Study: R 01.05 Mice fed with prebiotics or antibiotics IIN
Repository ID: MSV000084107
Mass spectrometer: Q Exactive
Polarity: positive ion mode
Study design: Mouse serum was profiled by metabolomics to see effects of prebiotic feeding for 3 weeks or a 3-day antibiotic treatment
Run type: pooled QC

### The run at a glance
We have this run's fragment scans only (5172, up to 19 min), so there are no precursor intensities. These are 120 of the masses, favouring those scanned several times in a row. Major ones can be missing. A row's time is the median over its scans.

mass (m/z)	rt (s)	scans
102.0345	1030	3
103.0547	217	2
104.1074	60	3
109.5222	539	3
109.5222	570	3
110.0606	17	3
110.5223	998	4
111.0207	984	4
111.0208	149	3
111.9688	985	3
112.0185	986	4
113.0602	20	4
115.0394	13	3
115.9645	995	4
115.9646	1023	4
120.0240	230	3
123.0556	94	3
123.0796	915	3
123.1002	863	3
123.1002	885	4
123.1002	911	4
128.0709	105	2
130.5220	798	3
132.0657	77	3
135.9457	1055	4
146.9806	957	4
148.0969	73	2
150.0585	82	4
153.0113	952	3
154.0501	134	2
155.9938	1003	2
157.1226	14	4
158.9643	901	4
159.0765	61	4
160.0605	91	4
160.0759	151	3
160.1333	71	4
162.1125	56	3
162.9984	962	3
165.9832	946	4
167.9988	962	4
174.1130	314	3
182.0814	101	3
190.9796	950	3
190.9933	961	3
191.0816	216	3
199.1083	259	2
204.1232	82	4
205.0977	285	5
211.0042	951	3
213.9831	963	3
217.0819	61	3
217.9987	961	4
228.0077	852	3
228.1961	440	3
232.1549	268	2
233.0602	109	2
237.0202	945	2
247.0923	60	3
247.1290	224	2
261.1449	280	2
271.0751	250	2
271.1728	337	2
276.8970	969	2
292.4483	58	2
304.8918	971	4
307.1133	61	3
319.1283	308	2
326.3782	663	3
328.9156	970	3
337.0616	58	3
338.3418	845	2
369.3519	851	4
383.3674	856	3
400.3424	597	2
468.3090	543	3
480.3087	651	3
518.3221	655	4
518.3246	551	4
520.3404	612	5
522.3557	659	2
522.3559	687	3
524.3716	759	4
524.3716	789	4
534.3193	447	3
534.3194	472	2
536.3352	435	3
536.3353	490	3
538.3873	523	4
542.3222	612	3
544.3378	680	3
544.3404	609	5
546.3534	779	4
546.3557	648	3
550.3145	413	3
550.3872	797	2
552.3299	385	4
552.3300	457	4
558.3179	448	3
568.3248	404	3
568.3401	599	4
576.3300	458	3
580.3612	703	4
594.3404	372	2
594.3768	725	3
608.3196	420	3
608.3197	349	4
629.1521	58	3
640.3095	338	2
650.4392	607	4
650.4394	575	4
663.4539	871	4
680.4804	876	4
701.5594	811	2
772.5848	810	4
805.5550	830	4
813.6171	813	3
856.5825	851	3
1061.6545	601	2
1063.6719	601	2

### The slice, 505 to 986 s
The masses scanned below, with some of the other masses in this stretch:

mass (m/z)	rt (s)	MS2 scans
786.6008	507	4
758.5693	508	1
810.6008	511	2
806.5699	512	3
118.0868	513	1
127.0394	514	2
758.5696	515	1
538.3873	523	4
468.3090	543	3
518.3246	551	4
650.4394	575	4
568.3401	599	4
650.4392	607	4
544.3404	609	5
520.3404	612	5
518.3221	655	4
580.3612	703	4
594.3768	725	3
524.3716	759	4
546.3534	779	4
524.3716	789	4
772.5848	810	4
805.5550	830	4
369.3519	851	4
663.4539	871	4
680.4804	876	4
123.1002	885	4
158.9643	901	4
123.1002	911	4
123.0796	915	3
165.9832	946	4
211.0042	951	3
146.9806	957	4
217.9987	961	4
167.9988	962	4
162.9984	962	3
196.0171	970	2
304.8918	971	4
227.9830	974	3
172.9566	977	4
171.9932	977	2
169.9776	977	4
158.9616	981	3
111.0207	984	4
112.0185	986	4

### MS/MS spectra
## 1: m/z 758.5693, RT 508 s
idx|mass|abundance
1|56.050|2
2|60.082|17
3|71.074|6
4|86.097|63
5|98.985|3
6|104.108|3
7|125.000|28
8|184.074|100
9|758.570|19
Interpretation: phosphatidylcholine; PC 34:2; C42H80NO8P; [M+H]+.
Fragment ions: 758.570 precursor; 184.074 C5H15NO4P+; 125.000 C2H6O4P+; 86.097 C5H12N+; 60.082 C3H10N+

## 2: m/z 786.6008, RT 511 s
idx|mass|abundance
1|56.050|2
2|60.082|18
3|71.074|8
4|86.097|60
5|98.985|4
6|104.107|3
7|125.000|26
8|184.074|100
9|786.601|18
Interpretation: Level 3: PC 36:2 | C44H84NO8P | [M+H]+.
Fragment ions: 786.601 precursor; 184.074 C5H15NO4P+; 125.000 C2H6O4P+; 86.097 C5H12N+; 60.082 C3H10N+

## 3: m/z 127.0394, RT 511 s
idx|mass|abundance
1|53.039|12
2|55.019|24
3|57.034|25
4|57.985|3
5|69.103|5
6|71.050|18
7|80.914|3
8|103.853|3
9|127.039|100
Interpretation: Composition C6H7O3+; not identified further. (p = 1.00). Likely class: Pyrans.
Fragment ions: 127.039 precursor; 71.050 C4H7O+; 57.034 C3H5O+; 55.019 C3H3O+; 53.039 C4H5+

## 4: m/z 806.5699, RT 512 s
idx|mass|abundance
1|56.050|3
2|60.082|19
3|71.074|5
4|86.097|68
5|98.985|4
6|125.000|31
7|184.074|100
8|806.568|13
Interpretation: Lipid: PC 38:6 (C46H80NO8P, [M+H]+).
Fragment ions: 806.568 precursor; 184.074 C5H15NO4P+; 125.000 C2H6O4P+; 86.097 C5H12N+; 60.082 C3H10N+

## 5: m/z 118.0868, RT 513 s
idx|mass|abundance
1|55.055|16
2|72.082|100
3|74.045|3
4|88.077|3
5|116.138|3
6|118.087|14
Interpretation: Composition C5H12NO2+; not identified further. (p = 0.92). Likely class: Carboxylic acids and derivatives.
Fragment ions: 118.087 precursor; 72.082 C4H10N+; 55.055 C4H7+

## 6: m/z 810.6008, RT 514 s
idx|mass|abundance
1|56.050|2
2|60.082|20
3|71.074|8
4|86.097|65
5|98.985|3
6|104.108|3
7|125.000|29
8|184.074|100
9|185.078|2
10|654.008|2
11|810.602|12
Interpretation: Level 3: PC 38:4 | C46H84NO8P | [M+H]+. Sum composition; the individual chains are not resolved.
Fragment ions: 810.602 precursor; 184.074 C5H15NO4P+; 125.000 C2H6O4P+; 86.097 C5H12N+; 60.082 C3H10N+

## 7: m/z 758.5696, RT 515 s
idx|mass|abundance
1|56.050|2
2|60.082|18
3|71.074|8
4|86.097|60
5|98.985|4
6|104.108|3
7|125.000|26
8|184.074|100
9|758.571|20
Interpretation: [M+H]+ of PC 34:2, C42H80NO8P (rule-based lipid annotation).
Fragment ions: 758.571 precursor; 184.074 C5H15NO4P+; 125.000 C2H6O4P+; 86.097 C5H12N+; 60.082 C3H10N+

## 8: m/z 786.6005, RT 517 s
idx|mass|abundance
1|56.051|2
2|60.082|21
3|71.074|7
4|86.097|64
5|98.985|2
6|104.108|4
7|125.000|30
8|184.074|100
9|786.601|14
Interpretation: Level 3: PC 36:2 | C44H84NO8P | [M+H]+.
Fragment ions: 786.601 precursor; 184.074 C5H15NO4P+; 125.000 C2H6O4P+; 86.097 C5H12N+; 60.082 C3H10N+

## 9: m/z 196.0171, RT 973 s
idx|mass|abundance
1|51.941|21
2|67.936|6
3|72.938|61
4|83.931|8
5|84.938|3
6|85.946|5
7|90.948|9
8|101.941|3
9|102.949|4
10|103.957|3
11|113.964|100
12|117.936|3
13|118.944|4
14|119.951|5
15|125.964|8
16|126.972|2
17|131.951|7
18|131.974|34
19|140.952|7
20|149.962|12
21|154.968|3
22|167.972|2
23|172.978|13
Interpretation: Reads as inorganic or metal-containing ion. (p = 0.80)

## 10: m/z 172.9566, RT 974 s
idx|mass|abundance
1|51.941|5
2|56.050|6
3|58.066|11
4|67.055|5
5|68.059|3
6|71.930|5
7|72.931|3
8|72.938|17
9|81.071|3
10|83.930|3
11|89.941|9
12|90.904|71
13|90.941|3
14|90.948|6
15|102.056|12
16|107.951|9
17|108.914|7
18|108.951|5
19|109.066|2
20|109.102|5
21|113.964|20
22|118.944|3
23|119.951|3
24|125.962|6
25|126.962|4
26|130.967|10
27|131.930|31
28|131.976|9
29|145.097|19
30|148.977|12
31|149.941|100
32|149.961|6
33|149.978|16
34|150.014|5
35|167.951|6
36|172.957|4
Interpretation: Reads as inorganic or metal-containing ion. (p = 0.80)

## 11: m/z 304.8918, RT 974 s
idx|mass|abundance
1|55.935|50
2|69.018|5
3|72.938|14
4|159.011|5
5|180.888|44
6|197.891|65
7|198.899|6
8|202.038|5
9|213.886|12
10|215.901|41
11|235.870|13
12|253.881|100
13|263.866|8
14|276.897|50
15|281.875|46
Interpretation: Reads as inorganic or metal-containing ion. (p = 0.80)

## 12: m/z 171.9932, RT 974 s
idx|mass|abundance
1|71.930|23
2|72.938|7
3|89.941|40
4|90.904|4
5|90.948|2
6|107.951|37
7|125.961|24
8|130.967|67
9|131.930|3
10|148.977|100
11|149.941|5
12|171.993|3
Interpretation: Reads as inorganic or metal-containing ion. (p = 0.80)

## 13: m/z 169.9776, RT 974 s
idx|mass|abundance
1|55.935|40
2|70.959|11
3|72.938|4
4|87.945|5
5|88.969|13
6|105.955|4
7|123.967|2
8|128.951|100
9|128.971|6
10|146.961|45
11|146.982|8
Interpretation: Reads as inorganic or metal-containing ion. (p = 0.80)

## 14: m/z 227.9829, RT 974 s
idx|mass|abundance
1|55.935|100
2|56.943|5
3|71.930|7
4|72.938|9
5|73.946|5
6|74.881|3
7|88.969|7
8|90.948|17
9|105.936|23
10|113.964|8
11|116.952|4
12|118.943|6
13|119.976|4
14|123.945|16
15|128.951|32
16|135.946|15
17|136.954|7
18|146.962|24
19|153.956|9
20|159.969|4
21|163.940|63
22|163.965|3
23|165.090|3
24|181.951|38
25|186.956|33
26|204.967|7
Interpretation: Reads as inorganic or metal-containing ion. (p = 0.80)

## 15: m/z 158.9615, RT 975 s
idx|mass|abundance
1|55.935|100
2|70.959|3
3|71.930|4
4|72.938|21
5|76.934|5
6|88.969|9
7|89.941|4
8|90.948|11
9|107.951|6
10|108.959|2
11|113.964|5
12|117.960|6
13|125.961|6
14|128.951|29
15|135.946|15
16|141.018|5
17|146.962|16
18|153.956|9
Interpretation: Reads as salt cluster ion. (p = 0.80)

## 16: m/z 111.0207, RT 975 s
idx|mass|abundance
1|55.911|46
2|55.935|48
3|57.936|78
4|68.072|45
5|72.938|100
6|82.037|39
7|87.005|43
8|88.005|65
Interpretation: Tentative composition C2H8O3P+. A better scan would help confirm this. Some main peaks are unassigned, so the spectrum may be mixed.

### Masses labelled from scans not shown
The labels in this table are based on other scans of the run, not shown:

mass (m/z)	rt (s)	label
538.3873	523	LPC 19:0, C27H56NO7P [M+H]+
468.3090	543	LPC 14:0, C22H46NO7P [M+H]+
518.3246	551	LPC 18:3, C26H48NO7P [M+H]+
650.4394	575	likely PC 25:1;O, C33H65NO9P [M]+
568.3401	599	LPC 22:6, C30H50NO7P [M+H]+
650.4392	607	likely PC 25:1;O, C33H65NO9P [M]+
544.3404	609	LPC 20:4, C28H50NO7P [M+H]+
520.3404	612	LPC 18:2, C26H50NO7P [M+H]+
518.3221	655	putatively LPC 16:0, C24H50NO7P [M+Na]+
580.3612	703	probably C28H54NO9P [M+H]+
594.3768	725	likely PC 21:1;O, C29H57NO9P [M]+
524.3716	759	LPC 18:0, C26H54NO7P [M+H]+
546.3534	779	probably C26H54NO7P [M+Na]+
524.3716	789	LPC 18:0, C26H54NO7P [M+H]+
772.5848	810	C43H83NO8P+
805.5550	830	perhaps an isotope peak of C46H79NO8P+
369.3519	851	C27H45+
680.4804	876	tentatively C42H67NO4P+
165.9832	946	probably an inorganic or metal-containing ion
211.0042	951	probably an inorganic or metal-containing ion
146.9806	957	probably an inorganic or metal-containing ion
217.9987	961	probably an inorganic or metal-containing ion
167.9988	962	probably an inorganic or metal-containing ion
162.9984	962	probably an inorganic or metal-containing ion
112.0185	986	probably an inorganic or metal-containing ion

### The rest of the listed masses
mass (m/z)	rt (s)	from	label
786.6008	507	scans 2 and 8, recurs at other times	PC 36:2, C44H84NO8P [M+H]+ (perhaps background, or a peak's tail)
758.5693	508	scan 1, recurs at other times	PC 34:2, C42H80NO8P [M+H]+ (perhaps background, or a peak's tail)
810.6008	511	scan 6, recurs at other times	PC 38:4, C46H84NO8P [M+H]+ (perhaps background, or a peak's tail)
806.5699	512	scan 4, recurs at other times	PC 38:6, C46H80NO8P [M+H]+ (perhaps background, or a peak's tail)
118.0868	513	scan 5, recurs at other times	C5H12NO2+ (perhaps background, or a peak's tail)
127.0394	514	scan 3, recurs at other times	C6H7O3+ (perhaps background, or a peak's tail)
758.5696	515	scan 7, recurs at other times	PC 34:2, C42H80NO8P [M+H]+ (perhaps background, or a peak's tail)
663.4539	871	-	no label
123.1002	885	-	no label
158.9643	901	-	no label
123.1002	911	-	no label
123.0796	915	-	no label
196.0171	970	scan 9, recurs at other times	probably an inorganic or metal-containing ion (perhaps background, or a peak's tail)
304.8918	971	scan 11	probably an inorganic or metal-containing ion
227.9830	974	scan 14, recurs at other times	probably an inorganic or metal-containing ion (perhaps background, or a peak's tail)
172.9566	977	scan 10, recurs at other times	probably an inorganic or metal-containing ion (perhaps background, or a peak's tail)
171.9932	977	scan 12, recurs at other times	probably an inorganic or metal-containing ion (perhaps background, or a peak's tail)
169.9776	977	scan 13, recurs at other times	probably an inorganic or metal-containing ion (perhaps background, or a peak's tail)
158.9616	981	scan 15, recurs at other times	probably a salt cluster ion (perhaps background, or a peak's tail)
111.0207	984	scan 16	tentatively C2H8O3P+ (the spectrum may be mixed)